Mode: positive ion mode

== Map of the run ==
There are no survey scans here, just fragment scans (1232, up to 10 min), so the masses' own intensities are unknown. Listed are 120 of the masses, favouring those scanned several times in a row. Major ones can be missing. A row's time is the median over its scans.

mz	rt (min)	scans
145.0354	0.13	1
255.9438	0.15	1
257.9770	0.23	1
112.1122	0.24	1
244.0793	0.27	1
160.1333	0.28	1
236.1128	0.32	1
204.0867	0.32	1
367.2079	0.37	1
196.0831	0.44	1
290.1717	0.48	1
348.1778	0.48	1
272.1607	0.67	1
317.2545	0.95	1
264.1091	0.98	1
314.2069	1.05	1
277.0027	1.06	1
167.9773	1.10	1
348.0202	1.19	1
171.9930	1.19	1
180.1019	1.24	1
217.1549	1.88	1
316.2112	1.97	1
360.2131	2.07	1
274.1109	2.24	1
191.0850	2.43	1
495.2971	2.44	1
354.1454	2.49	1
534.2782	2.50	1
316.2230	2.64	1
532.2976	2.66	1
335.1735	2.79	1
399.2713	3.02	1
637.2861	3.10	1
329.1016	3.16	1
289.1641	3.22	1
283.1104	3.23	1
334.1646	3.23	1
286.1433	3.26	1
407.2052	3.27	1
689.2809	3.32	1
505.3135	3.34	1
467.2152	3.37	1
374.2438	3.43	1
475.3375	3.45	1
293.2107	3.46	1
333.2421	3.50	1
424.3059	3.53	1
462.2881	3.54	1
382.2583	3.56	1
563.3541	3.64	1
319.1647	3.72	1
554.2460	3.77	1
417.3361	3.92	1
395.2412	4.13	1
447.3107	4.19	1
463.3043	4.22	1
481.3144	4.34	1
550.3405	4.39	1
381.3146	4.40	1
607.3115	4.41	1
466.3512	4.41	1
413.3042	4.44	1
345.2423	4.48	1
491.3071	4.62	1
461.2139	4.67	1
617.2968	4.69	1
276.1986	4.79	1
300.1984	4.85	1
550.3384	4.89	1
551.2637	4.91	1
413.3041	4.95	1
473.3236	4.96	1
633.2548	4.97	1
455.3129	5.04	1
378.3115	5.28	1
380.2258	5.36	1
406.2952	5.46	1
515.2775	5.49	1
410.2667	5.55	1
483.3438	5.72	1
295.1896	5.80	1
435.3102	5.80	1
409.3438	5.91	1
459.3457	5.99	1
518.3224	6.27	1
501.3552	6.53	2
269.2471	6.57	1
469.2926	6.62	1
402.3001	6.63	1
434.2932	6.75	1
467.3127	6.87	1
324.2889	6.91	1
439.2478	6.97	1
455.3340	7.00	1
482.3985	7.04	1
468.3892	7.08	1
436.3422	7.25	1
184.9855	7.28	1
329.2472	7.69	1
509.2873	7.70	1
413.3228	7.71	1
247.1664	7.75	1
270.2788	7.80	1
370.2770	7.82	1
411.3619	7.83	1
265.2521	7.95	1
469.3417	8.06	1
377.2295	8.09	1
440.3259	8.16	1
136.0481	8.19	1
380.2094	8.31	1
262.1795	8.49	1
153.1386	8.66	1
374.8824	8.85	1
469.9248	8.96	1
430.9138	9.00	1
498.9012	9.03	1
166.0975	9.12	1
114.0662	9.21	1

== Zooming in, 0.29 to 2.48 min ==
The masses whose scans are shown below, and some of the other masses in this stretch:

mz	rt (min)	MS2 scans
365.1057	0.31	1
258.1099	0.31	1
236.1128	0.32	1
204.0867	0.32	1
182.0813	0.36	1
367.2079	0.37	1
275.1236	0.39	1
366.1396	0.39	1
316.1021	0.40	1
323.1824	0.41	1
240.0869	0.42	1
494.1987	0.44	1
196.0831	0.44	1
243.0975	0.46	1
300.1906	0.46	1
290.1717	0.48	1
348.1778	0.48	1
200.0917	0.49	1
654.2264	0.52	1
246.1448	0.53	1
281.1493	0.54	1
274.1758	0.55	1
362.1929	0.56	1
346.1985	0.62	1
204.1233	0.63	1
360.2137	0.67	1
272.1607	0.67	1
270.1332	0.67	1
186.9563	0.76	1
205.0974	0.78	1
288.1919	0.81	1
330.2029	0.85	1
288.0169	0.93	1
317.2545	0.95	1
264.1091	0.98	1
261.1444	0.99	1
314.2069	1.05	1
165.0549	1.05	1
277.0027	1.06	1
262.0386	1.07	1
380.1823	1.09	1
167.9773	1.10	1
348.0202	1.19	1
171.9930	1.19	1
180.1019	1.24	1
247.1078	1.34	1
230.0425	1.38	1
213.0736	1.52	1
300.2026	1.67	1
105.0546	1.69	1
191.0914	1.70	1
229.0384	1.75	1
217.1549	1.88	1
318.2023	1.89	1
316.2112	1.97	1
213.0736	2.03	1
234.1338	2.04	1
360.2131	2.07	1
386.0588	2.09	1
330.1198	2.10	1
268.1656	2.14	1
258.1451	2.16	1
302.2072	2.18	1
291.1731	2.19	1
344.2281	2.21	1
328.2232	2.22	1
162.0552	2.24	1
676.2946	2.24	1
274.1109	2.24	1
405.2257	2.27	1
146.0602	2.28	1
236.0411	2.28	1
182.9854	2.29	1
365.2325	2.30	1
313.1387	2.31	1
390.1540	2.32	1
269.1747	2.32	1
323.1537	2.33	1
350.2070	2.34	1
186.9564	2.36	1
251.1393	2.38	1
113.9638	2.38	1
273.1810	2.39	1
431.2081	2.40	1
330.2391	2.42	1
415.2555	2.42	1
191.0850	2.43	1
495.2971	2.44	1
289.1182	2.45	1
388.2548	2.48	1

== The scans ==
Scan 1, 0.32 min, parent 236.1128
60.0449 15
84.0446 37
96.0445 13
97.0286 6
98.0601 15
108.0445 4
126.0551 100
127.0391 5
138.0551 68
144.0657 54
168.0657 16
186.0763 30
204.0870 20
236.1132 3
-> Ion formula C9H18NO6+; adduct and structure open. Class: Organooxygen compounds.
Peak formulas, by exact mass: m/z 60.0449 C2H6NO+ (loss of C7H12O5); m/z 84.0446 C4H6NO+ (loss of C5H12O5); m/z 96.0445 C5H6NO+; m/z 97.0286 C5H5O2+; m/z 98.0601 C5H8NO+ (loss of C4H10O5); m/z 126.0551 C6H8NO2+; m/z 127.0391 C6H7O3+; m/z 138.0551 C7H8NO2+; m/z 144.0657 C6H10NO3+ (loss of C3H8O3); m/z 168.0657 C8H10NO3+; m/z 186.0763 C8H12NO4+; m/z 204.0870 C8H14NO5+ (loss of CH4O); m/z 236.1132 C9H18NO6+ precursor

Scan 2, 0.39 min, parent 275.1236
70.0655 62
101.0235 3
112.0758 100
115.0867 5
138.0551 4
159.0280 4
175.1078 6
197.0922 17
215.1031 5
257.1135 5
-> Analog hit: 2,5-Bis(acetylamino)pentanoic acid | CC(=O)NCCCC(NC(C)=O)C(=O)O | [M+H]+ | delta +58.0055 | +C2H2O2. 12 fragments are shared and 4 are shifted. Likely C11H18N2O6, observed as [M+H]+. The link is tentative.
Peak formulas, by exact mass: m/z 70.0655 C4H8N+; m/z 112.0758 C6H10NO+ (loss of C5H9NO5); m/z 115.0867 C5H11N2O+ (loss of C6H8O5); m/z 175.1078 C7H15N2O3+ (loss of C4H4O3); m/z 197.0922 C9H13N2O3+ (loss of C2H6O3); m/z 215.1031 C9H15N2O4+ (loss of C2H4O2); m/z 257.1135 C11H17N2O5+ (loss of H2O)

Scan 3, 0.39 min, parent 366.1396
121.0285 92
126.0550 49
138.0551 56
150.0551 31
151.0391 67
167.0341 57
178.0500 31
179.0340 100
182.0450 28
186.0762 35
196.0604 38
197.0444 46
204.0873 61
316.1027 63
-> [M+H]+ of C14H23NO10; a weak lead is N-acetyl-9-O-acetyl-2-O-methyl-alpha-neuraminic acid, COC1(C(=O)O)CC(O)C(NC(C)=O)C(C(O)C(O)COC(C)=O)O1 or something close to it. Class: Organooxygen compounds.
Structure candidates for C14H23NO10 [M+H]+, most likely first: N-acetyl-9-O-acetyl-2-O-methyl-alpha-neuraminic acid, COC1(C(=O)O)CC(O)C(NC(C)=O)C(C(O)C(O)COC(C)=O)O1 0.35; COC(COC(C)=O)C(O)C1OC(O)(C(=O)O)CC(O)C1NC(C)=O 0.07; COC1(C(=O)O)CC(OC(C)=O)C(NC(C)=O)C(C(O)C(O)CO)O1 0.05; COC(CO)C(O)C1OC(O)(C(=O)O)CC(OC(C)=O)C1NC(C)=O 0.03; not listed 0.50
Peak formulas, by exact mass: m/z 121.0285 C7H5O2+; m/z 126.0550 C6H8NO2+; m/z 138.0551 C7H8NO2+; m/z 150.0551 C8H8NO2+; m/z 151.0391 C8H7O3+; m/z 167.0341 C8H7O4+; m/z 178.0500 C9H8NO3+; m/z 179.0340 C9H7O4+; m/z 182.0450 C8H8NO4+; m/z 186.0762 C8H12NO4+ (loss of C6H12O6); m/z 196.0604 C9H10NO4+; m/z 197.0444 C9H9O5+; m/z 204.0873 C8H14NO5+ (loss of C6H10O5); m/z 316.1027 C13H18NO8+

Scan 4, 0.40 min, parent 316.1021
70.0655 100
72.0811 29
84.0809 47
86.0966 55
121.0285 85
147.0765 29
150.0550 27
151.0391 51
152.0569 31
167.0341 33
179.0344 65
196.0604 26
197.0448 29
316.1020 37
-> Ion formula probably C13H18NO8+.
Peak formulas, by exact mass: m/z 70.0655 C4H8N+; m/z 72.0811 C4H10N+; m/z 84.0809 C5H10N+; m/z 86.0966 C5H12N+; m/z 121.0285 C7H5O2+ (loss of C6H13NO6); m/z 150.0550 C8H8NO2+ (loss of C5H10O6); m/z 151.0391 C8H7O3+ (loss of C5H11NO5); m/z 167.0341 C8H7O4+ (loss of C5H11NO4); m/z 179.0344 C9H7O4+ (loss of C4H11NO4); m/z 196.0604 C9H10NO4+ (loss of C4H8O4); m/z 197.0448 C9H9O5+ (loss of C4H9NO3); m/z 316.1020 C13H18NO8+ precursor

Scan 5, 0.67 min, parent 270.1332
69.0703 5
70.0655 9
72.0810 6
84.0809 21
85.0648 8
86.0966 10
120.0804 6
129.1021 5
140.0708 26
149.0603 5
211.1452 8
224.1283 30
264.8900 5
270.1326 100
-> Level 4: C13H19NO5 | [M+H]+.
Peak formulas, by exact mass: m/z 69.0703 C5H9+; m/z 70.0655 C4H8N+; m/z 72.0810 C4H10N+ (loss of C9H10O5); m/z 84.0809 C5H10N+ (loss of C8H10O5); m/z 85.0648 C5H9O+ (loss of C8H11NO4); m/z 86.0966 C5H12N+ (loss of C8H8O5); m/z 120.0804 C8H10N+ (loss of C5H10O5); m/z 140.0708 C7H10NO2+ (loss of C6H10O3); m/z 149.0603 C9H9O2+ (loss of C4H11NO3); m/z 224.1283 C12H18NO3+ (loss of CH2O2); m/z 270.1326 C13H20NO5+ precursor

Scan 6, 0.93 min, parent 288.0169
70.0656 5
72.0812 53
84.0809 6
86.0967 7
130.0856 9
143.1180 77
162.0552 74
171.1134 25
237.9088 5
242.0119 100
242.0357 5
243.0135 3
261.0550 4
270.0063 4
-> C10H10NO7S+; most likely C10H9NO7S as [M+H]+. No structure assigned.
Structure candidates for C10H9NO7S [M+H]+, most likely first: O=C(O)CC1C(=O)Nc2ccc(OS(=O)(=O)O)cc21 (in silico) 0.11; not listed 0.89
Peak formulas, by exact mass: m/z 162.0552 C9H8NO2+ (loss of CH2O5S); m/z 242.0119 C9H8NO5S+ (loss of CH2O2)

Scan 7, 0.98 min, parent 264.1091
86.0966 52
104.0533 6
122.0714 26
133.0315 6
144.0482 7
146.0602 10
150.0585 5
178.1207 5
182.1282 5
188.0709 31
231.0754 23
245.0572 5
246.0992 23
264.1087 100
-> Best formula C11H13N5O3 as [M+H]+; not identified further.
Peak formulas, by exact mass: m/z 122.0714 C6H8N3+ (loss of C5H6N2O3); m/z 146.0602 C9H8NO+ (loss of C2H6N4O2); m/z 231.0754 C10H9N5O2+•; m/z 246.0992 C11H12N5O2+ (loss of H2O); m/z 264.1087 C11H14N5O3+ precursor

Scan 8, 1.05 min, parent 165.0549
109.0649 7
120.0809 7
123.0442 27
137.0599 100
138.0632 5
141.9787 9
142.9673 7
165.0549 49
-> Ion formula C9H9O3+; adduct and structure open.
Peak formulas, by exact mass: m/z 109.0649 C7H9O+ (loss of C2O2); m/z 123.0442 C7H7O2+ (loss of C2H2O); m/z 137.0599 C8H9O2+ (loss of CO); m/z 165.0549 C9H9O3+ precursor

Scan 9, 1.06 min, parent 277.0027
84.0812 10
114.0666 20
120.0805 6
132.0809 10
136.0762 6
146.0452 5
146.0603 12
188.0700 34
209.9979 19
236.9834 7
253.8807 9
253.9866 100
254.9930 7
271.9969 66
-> Not annotated.

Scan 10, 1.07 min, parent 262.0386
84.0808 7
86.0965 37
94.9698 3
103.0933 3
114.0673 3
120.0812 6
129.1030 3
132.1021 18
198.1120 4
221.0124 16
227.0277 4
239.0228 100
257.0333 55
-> Reads as metal adduct ion.

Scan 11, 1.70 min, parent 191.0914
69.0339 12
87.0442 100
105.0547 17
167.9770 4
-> C8H15O5+; most likely C8H14O5 as [M+H]+. No structure assigned.
Structure candidates for C8H14O5 [M+H]+, most likely first: CC(O)CC(=O)OC(C)CC(=O)O 0.26; not listed 0.74
Peak formulas, by exact mass: m/z 69.0339 C4H5O+ (loss of C4H10O4); m/z 87.0442 C4H7O2+ (loss of C4H8O3); m/z 105.0547 C4H9O3+ (loss of C4H6O2)

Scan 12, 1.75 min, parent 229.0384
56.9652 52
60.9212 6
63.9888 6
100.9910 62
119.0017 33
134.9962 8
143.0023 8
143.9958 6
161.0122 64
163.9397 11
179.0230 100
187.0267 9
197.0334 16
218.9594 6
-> Reads as calcium adduct ion (CaC8H13O5+).

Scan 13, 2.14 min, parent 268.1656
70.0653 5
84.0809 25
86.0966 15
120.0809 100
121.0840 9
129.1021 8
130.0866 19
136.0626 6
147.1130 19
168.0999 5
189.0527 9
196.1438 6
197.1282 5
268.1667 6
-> Ion formula probably C13H22N3O3+. Class: Carboxylic acids and derivatives.
Structure candidates for C13H18N2O3 [M+NH4]+, most likely first: COC(=O)C(C)NC(=O)C(N)Cc1ccccc1 0.10; not listed 0.90
Peak formulas, by exact mass: m/z 70.0653 C4H8N+ (loss of C9H14N2O3); m/z 84.0809 C5H10N+ (loss of C8H12N2O3); m/z 86.0966 C5H12N+ (loss of C8H10N2O3); m/z 120.0809 C8H10N+ (loss of C5H12N2O3); m/z 129.1021 C6H13N2O+ (loss of C7H9NO2); m/z 130.0866 C6H12NO2+ (loss of C7H10N2O); m/z 147.1130 C6H15N2O2+ (loss of C7H7NO); m/z 196.1438 C10H18N3O+ (loss of C3H4O2); m/z 197.1282 C10H17N2O2+ (loss of C3H5NO); m/z 268.1667 C13H22N3O3+ precursor

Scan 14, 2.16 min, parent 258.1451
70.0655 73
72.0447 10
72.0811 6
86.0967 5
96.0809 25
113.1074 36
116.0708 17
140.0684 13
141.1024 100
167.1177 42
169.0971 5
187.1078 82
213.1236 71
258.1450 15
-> C11H20N3O4+; most likely C11H19N3O4 as [M+H]+. No structure assigned.
Structure candidates for C11H19N3O4 [M+H]+, most likely first: Ala-Pro-Ala, CC(N)C(=O)N1CCCC1C(=O)NC(C)C(=O)O 0.15; Pro-Ala-Ala, CC(NC(=O)C(C)NC(=O)C1CCCN1)C(=O)O 0.05; not listed 0.80
Peak formulas, by exact mass: m/z 70.0655 C4H8N+ (loss of C7H12N2O4); m/z 72.0447 C3H6NO+ (loss of C8H14N2O3); m/z 72.0811 C4H10N+ (loss of C7H10N2O4); m/z 86.0967 C5H12N+ (loss of C6H8N2O4); m/z 96.0809 C6H10N+ (loss of C5H10N2O4); m/z 113.1074 C6H13N2+ (loss of C5H7NO4); m/z 116.0708 C5H10NO2+ (loss of C6H10N2O2); m/z 141.1024 C7H13N2O+ (loss of C4H7NO3); m/z 167.1177 C9H15N2O+ (loss of C2H5NO3); m/z 169.0971 C8H13N2O2+ (loss of C3H7NO2); m/z 187.1078 C8H15N2O3+ (loss of C3H5NO); m/z 213.1236 C10H17N2O3+ (loss of CH3NO); m/z 258.1450 C11H20N3O4+ precursor

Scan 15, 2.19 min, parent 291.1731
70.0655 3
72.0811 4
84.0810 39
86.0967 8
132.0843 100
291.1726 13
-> C13H27N2O3S+; most likely C13H26N2O3S as [M+H]+. No structure assigned. Class: Carboxylic acids and derivatives.
Peak formulas, by exact mass: m/z 84.0810 C5H10N+; m/z 86.0967 C5H12N+; m/z 132.0843 C6H14NS+ (loss of C7H13NO3); m/z 291.1726 C13H27N2O3S+ precursor

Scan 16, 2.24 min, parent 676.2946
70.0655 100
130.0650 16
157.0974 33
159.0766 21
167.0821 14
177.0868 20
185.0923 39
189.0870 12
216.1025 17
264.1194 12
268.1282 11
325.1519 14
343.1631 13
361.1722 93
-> C30H42N7O11+; most likely C30H41N7O11 as [M+H]+. No structure assigned. Class: Polypeptides.
Peak formulas, by exact mass: m/z 70.0655 C4H8N+; m/z 130.0650 C9H8N+; m/z 157.0974 C7H13N2O2+; m/z 159.0766 C6H11N2O3+; m/z 167.0821 C8H11N2O2+; m/z 177.0868 C6H13N2O4+; m/z 185.0923 C8H13N2O3+; m/z 189.0870 C7H13N2O4+; m/z 216.1025 C13H14NO2+; m/z 268.1282 C10H16N6O3+•

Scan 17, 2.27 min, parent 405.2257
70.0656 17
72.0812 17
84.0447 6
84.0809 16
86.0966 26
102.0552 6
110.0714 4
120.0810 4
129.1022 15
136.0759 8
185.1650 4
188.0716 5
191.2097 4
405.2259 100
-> Low-mass fragments fit 136.0759 C8H10NO+, 129.1022 C6H13N2O+, 120.0810 C8H10N+, 110.0714 C5H8N3+, 102.0552 C4H8NO2+, 86.0966 C5H12N+, 84.0809 C5H10N+, 84.0447 C4H6NO+, 72.0812 C4H10N+, 70.0656 C4H8N+. Often a marker: 136.0759 (tyrosine immonium), 120.0810 (phenylalanine immonium), 110.0714 (histidine immonium); isomers are possible.

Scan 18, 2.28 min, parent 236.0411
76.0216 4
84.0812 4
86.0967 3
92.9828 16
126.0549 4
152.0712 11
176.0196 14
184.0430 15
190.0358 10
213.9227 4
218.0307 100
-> Ion formula probably C8H14NO3S2+.
Peak formulas, by exact mass: m/z 84.0812 C5H10N+ (loss of C3H4O3S2); m/z 92.9828 C2H5S2+ (loss of C6H9NO3); m/z 126.0549 C6H8NO2+ (loss of C2H6OS2); m/z 152.0712 C8H10NO2+; m/z 176.0196 C6H10NOS2+ (loss of C2H4O2); m/z 184.0430 C8H10NO2S+; m/z 190.0358 C7H12NOS2+ (loss of CH2O2); m/z 218.0307 C8H12NO2S2+ (loss of H2O)

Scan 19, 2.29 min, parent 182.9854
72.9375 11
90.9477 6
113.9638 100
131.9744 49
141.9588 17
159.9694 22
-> Reads as inorganic or metal-containing ion.

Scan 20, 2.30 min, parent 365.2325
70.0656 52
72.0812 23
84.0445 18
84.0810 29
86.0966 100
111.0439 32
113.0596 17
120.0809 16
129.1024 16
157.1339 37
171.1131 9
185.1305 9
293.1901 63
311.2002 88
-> Mass differences fit 3 H2O to 311.2002. Low-mass fragments fit 171.1131 C8H15N2O2+, 157.1339 C8H17N2O+, 129.1024 C6H13N2O+, 120.0809 C8H10N+, 113.0596 C6H9O2+, 111.0439 C6H7O2+, 86.0966 C5H12N+, 84.0810 C5H10N+, 84.0445 C4H6NO+, 72.0812 C4H10N+, 70.0656 C4H8N+. Often a marker: 120.0809 (phenylalanine immonium), 86.0966 (leucine or isoleucine immonium), 84.0810 (lysine or pipecolate immonium); isomers are possible.

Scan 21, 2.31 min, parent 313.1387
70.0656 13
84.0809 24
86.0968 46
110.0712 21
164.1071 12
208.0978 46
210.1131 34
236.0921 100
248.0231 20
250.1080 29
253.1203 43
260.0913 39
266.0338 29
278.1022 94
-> Ion formula probably C14H21N2O6+.
Peak formulas, by exact mass: m/z 70.0656 C4H8N+; m/z 84.0809 C5H10N+; m/z 86.0968 C5H12N+; m/z 164.1071 C10H14NO+ (loss of C4H7NO5); m/z 208.0978 C11H14NO3+ (loss of C3H7NO3); m/z 210.1131 C11H16NO3+ (loss of C3H5NO3); m/z 236.0921 C12H14NO4+ (loss of C2H7NO2); m/z 250.1080 C13H16NO4+ (loss of CH5NO2); m/z 260.0913 C14H14NO4+ (loss of 2 H2O + NH3); m/z 278.1022 C14H16NO5+ (loss of H2O + NH3)

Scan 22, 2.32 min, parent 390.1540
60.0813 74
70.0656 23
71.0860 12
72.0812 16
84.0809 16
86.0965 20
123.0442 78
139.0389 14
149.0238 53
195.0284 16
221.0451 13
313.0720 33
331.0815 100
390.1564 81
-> Ion formula C20H24NO7+; adduct and structure open.
Peak formulas, by exact mass: m/z 60.0813 C3H10N+; m/z 70.0656 C4H8N+; m/z 71.0860 C5H11+; m/z 72.0812 C4H10N+; m/z 84.0809 C5H10N+; m/z 86.0965 C5H12N+; m/z 123.0442 C7H7O2+; m/z 139.0389 C7H7O3+; m/z 149.0238 C8H5O3+; m/z 195.0284 C9H7O5+ (loss of C11H17NO2); m/z 221.0451 C11H9O5+ (loss of C9H15NO2); m/z 313.0720 C17H13O6+; m/z 331.0815 C17H15O7+ (loss of C3H9N); m/z 390.1564 C20H24NO7+ precursor

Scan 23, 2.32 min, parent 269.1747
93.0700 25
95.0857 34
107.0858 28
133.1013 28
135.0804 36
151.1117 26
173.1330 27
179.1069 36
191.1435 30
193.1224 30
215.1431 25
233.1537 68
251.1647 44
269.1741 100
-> Mass differences fit H2O to 251.1647, 2 H2O to 233.1537, 3 H2O to 215.1431. Low-mass fragments fit 151.1117 C10H15O+, 135.0804 C9H11O+, 133.1013 C10H13+, 107.0858 C8H11+, 95.0857 C7H11+, 93.0700 C7H9+.

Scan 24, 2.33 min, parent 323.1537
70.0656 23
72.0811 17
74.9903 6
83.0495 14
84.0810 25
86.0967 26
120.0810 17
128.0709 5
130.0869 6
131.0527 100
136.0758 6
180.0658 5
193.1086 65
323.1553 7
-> Low-mass fragments fit 136.0758 C8H10NO+, 130.0869 C6H12NO2+, 120.0810 C8H10N+, 86.0967 C5H12N+, 84.0810 C5H10N+, 83.0495 C5H7O+, 72.0811 C4H10N+, 70.0656 C4H8N+. Often a marker: 120.0810 (phenylalanine immonium), 86.0967 (leucine or isoleucine immonium), 84.0810 (lysine or pipecolate immonium); isomers are possible. Ranked ion formulas (unconfirmed): C15H23N4O2S+, score 0.38.

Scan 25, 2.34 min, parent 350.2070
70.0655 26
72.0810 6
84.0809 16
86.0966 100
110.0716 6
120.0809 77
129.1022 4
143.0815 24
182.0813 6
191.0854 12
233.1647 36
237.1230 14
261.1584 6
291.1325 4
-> [M+H]+ of C18H27N3O4; a weak lead is Leu-Ala-Phe, CC(C)CC(N)C(=O)NC(C)C(=O)NC(Cc1ccccc1)C(=O)O or something close to it.
Peak formulas, by exact mass: m/z 70.0655 C4H8N+; m/z 72.0810 C4H10N+; m/z 84.0809 C5H10N+; m/z 86.0966 C5H12N+; m/z 110.0716 C5H8N3+; m/z 120.0809 C8H10N+; m/z 129.1022 C6H13N2O+; m/z 143.0815 C6H11N2O2+; m/z 182.0813 C9H12NO3+ (loss of C9H16N2O); m/z 191.0854 C15H11+; m/z 233.1647 C14H21N2O+ (loss of C4H7NO3); m/z 237.1230 C12H17N2O3+ (loss of C6H11NO)

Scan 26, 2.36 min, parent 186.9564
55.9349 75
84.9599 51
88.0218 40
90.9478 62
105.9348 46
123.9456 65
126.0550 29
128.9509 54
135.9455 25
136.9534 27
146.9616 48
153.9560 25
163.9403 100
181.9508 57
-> Reads as inorganic or metal-containing ion.

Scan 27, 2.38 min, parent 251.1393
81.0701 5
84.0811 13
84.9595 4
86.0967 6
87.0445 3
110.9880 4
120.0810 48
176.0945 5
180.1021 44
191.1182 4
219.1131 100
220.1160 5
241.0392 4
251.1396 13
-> Ion formula probably C13H19N2O3+.
Structure candidates for C13H18N2O3 [M+H]+, most likely first: COC(=O)C(Cc1ccccc1)NC(=O)C(C)N 0.10; methyl 2-(ethylcarbamoylamino)-3-phenylpropanoate, CCNC(=O)NC(Cc1ccccc1)C(=O)OC 0.06; not listed 0.84
Peak formulas, by exact mass: m/z 81.0701 C6H9+ (loss of C7H10N2O3); m/z 84.0811 C5H10N+ (loss of C8H9NO3); m/z 86.0967 C5H12N+ (loss of C8H7NO3); m/z 120.0810 C8H10N+ (loss of C5H9NO3); m/z 180.1021 C10H14NO2+ (loss of C3H5NO); m/z 191.1182 C11H15N2O+ (loss of C2H4O2); m/z 219.1131 C12H15N2O2+ (loss of CH4O); m/z 251.1396 C13H19N2O3+ precursor

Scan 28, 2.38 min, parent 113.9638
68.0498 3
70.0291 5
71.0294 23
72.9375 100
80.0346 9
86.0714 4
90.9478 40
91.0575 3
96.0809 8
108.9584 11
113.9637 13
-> Reads as iron adduct ion (FeC2H4NO+).

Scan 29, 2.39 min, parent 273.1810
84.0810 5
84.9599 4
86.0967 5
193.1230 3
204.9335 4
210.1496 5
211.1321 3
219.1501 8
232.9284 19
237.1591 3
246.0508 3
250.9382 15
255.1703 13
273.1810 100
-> Ion formula probably C13H25N2O4+. This scan alone may not settle the call.

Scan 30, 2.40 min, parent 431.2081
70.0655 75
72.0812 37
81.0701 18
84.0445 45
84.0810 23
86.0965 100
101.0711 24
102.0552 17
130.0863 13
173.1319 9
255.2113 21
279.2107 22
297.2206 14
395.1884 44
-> Mass differences fit 2 H2O to 395.1884. Ranked ion formulas (unconfirmed): C25H27N4O3+, score 0.71. The first would be C25H26N4O3 as [M+H]+. If C25H27N4O3+: assigned ions: 395.1884 C25H23N4O+, 173.1319 C13H17+, 130.0863 C6H12NO2+, 102.0552 C4H8NO2+, 101.0711 C4H9N2O+, 86.0965 C5H12N+, 84.0810 C5H10N+, 84.0445 C4H6NO+, 81.0701 C6H9+, 72.0812 C4H10N+, 70.0655 C4H8N+.

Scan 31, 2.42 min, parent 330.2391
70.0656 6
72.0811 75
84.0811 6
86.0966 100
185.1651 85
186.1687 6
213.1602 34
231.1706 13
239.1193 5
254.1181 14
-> C16H32N3O4+; most likely C16H31N3O4 as [M+H]+. No structure assigned. Class: Polypeptides.
Structure candidates for C16H31N3O4 [M+H]+, most likely first: Leu-Val-Val, CC(C)CC(N)C(=O)NC(C(=O)NC(C(=O)O)C(C)C)C(C)C 0.11; Ile-Val-Val, CCC(C)C(N)C(=O)NC(C(=O)NC(C(=O)O)C(C)C)C(C)C 0.05; Val-Ile-Val, CCC(C)C(NC(=O)C(N)C(C)C)C(=O)NC(C(=O)O)C(C)C 0.05; Val-Leu-Val, CC(C)CC(NC(=O)C(N)C(C)C)C(=O)NC(C(=O)O)C(C)C 0.03; not listed 0.76
Peak formulas, by exact mass: m/z 70.0656 C4H8N+; m/z 72.0811 C4H10N+; m/z 84.0811 C5H10N+; m/z 86.0966 C5H12N+; m/z 185.1651 C10H21N2O+ (loss of C6H11NO3); m/z 213.1602 C11H21N2O2+ (loss of C5H11NO2); m/z 231.1706 C11H23N2O3+ (loss of C5H9NO)

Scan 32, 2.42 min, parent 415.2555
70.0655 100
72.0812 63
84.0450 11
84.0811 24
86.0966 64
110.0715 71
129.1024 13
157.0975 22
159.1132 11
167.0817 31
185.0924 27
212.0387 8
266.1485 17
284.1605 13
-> C19H35N4O6+; most likely C19H34N4O6 as [M+H]+. No structure assigned. Class: Polypeptides.
Peak formulas, by exact mass: m/z 70.0655 C4H8N+; m/z 72.0812 C4H10N+; m/z 84.0450 C4H6NO+; m/z 84.0811 C5H10N+; m/z 86.0966 C5H12N+; m/z 110.0715 C5H8N3+; m/z 129.1024 C6H13N2O+; m/z 157.0975 C7H13N2O2+; m/z 159.1132 C7H15N2O2+; m/z 167.0817 C8H11N2O2+; m/z 185.0924 C8H13N2O3+; m/z 284.1605 C13H22N3O4+ (loss of C6H13NO2)

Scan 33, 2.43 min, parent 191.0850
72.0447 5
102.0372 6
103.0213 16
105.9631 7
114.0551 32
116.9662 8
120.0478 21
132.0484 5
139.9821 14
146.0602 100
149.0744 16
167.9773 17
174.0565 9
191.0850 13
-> C7H15N2O2S+; most likely C7H14N2O2S as [M+H]+. No structure assigned. Much of the strong signal is not assigned to this ion.

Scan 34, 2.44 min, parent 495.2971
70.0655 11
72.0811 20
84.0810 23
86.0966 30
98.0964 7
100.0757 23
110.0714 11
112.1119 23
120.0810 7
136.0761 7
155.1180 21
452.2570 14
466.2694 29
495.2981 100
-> C28H39N4O4+; most likely C28H38N4O4 as [M+H]+. No structure assigned.
Structure candidates for C28H38N4O4 [M+H]+, most likely first: O=C1CC2NCCCNCCCCN(CCCN1)C(=O)CCc1ccc(O)c(c1)Oc1ccc2cc1 (in silico) 0.17; not listed 0.83
Peak formulas, by exact mass: m/z 70.0655 C4H8N+; m/z 72.0811 C4H10N+; m/z 84.0810 C5H10N+; m/z 86.0966 C5H12N+; m/z 98.0964 C6H12N+; m/z 100.0757 C5H10NO+; m/z 110.0714 C5H8N3+; m/z 112.1119 C7H14N+; m/z 120.0810 C8H10N+; m/z 136.0761 C8H10NO+; m/z 155.1180 C8H15N2O+; m/z 466.2694 C27H36N3O4+ (loss of CH3N); m/z 495.2981 C28H39N4O4+ precursor

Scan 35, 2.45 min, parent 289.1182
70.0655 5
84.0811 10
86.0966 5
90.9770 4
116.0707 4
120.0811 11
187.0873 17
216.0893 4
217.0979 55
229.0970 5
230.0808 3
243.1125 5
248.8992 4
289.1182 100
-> Ion formula C15H17N2O4+; adduct and structure open.
Peak formulas, by exact mass: m/z 70.0655 C4H8N+; m/z 84.0811 C5H10N+; m/z 86.0966 C5H12N+; m/z 116.0707 C5H10NO2+ (loss of C10H7NO2); m/z 120.0811 C8H10N+ (loss of C7H7NO4); m/z 187.0873 C11H11N2O+ (loss of C4H6O3); m/z 217.0979 C12H13N2O2+ (loss of C3H4O2); m/z 229.0970 C13H13N2O2+ (loss of C2H4O2); m/z 230.0808 C13H12NO3+ (loss of C2H5NO); m/z 243.1125 C14H15N2O2+ (loss of CH2O2); m/z 289.1182 C15H17N2O4+ precursor

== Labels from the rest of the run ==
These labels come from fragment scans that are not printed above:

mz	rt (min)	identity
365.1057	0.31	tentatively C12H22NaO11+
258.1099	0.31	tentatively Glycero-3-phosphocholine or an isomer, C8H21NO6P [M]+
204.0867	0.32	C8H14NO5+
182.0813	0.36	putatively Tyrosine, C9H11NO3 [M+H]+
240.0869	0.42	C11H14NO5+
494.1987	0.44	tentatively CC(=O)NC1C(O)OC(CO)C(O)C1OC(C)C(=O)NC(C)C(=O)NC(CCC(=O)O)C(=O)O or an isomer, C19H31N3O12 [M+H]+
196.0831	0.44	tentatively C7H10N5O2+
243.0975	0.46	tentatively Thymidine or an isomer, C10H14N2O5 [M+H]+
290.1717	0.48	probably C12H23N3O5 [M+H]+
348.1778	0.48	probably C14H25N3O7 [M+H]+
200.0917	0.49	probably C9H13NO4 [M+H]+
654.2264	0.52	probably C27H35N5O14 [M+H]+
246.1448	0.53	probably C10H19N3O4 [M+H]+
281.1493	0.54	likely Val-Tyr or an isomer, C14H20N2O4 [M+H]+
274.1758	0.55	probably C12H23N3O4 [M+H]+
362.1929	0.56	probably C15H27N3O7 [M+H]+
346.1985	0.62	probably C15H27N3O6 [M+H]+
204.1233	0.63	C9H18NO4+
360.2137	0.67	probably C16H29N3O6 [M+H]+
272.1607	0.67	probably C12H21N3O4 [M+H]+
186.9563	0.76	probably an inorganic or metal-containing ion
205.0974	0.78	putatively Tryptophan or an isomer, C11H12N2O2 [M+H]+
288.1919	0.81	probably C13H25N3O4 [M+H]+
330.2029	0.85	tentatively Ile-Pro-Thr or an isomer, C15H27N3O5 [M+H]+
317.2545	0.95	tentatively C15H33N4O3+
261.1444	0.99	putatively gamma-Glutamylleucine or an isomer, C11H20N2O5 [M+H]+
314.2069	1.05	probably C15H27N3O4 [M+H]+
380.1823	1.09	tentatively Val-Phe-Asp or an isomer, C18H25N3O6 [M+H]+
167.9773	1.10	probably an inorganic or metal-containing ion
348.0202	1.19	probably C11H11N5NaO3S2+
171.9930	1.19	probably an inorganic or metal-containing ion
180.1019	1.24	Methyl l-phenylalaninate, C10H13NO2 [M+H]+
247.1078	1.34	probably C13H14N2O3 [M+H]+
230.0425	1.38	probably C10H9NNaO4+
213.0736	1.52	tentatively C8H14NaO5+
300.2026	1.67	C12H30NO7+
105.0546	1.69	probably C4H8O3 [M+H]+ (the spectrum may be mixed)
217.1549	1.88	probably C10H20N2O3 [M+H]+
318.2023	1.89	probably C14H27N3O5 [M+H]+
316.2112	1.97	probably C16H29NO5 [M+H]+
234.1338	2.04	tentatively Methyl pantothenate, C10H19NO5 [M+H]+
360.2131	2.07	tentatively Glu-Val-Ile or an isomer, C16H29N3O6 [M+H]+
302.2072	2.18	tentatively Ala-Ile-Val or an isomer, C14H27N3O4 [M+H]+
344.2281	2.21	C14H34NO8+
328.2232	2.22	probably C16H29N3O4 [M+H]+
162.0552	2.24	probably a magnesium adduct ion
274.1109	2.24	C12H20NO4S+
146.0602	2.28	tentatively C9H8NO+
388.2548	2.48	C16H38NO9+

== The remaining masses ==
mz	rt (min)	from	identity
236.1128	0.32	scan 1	C9H18NO6+
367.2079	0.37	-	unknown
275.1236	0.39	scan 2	probably C11H18N2O6 [M+H]+
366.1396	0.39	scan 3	tentatively N-acetyl-9-O-acetyl-2-O-methyl-alpha-neuraminic acid or an isomer, C14H23NO10 [M+H]+
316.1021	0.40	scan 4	tentatively C13H18NO8+
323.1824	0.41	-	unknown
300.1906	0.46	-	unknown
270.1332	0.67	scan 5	probably C13H19NO5 [M+H]+
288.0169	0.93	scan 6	probably C10H9NO7S [M+H]+
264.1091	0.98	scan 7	probably C11H13N5O3 [M+H]+
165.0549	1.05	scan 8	C9H9O3+
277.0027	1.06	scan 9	unknown
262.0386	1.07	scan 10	probably a metal adduct ion
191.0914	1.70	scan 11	probably C8H14O5 [M+H]+
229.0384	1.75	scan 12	probably a calcium adduct ion
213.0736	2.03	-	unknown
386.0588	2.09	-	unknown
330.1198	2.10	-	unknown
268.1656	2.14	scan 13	tentatively C13H22N3O3+
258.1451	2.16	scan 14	probably C11H19N3O4 [M+H]+
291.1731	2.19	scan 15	probably C13H26N2O3S [M+H]+
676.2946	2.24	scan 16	probably C30H41N7O11 [M+H]+
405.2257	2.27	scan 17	unknown
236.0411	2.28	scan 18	tentatively C8H14NO3S2+
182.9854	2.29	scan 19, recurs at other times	probably an inorganic or metal-containing ion (perhaps background, or a peak's tail)
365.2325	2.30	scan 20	unknown
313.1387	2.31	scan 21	tentatively C14H21N2O6+
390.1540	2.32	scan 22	C20H24NO7+
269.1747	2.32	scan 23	unknown
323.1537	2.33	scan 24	unknown
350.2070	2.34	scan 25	tentatively Leu-Ala-Phe or an isomer, C18H27N3O4 [M+H]+
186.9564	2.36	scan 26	probably an inorganic or metal-containing ion
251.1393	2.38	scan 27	tentatively C13H19N2O3+
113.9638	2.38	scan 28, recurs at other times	probably an iron adduct ion (perhaps background, or a peak's tail)
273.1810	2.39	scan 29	tentatively C13H25N2O4+
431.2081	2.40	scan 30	unknown
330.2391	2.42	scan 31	probably C16H31N3O4 [M+H]+
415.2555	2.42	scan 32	probably C19H34N4O6 [M+H]+
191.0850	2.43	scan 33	probably C7H14N2O2S [M+H]+ (the spectrum may be mixed)
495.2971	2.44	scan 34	probably C28H38N4O4 [M+H]+
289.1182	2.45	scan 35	C15H17N2O4+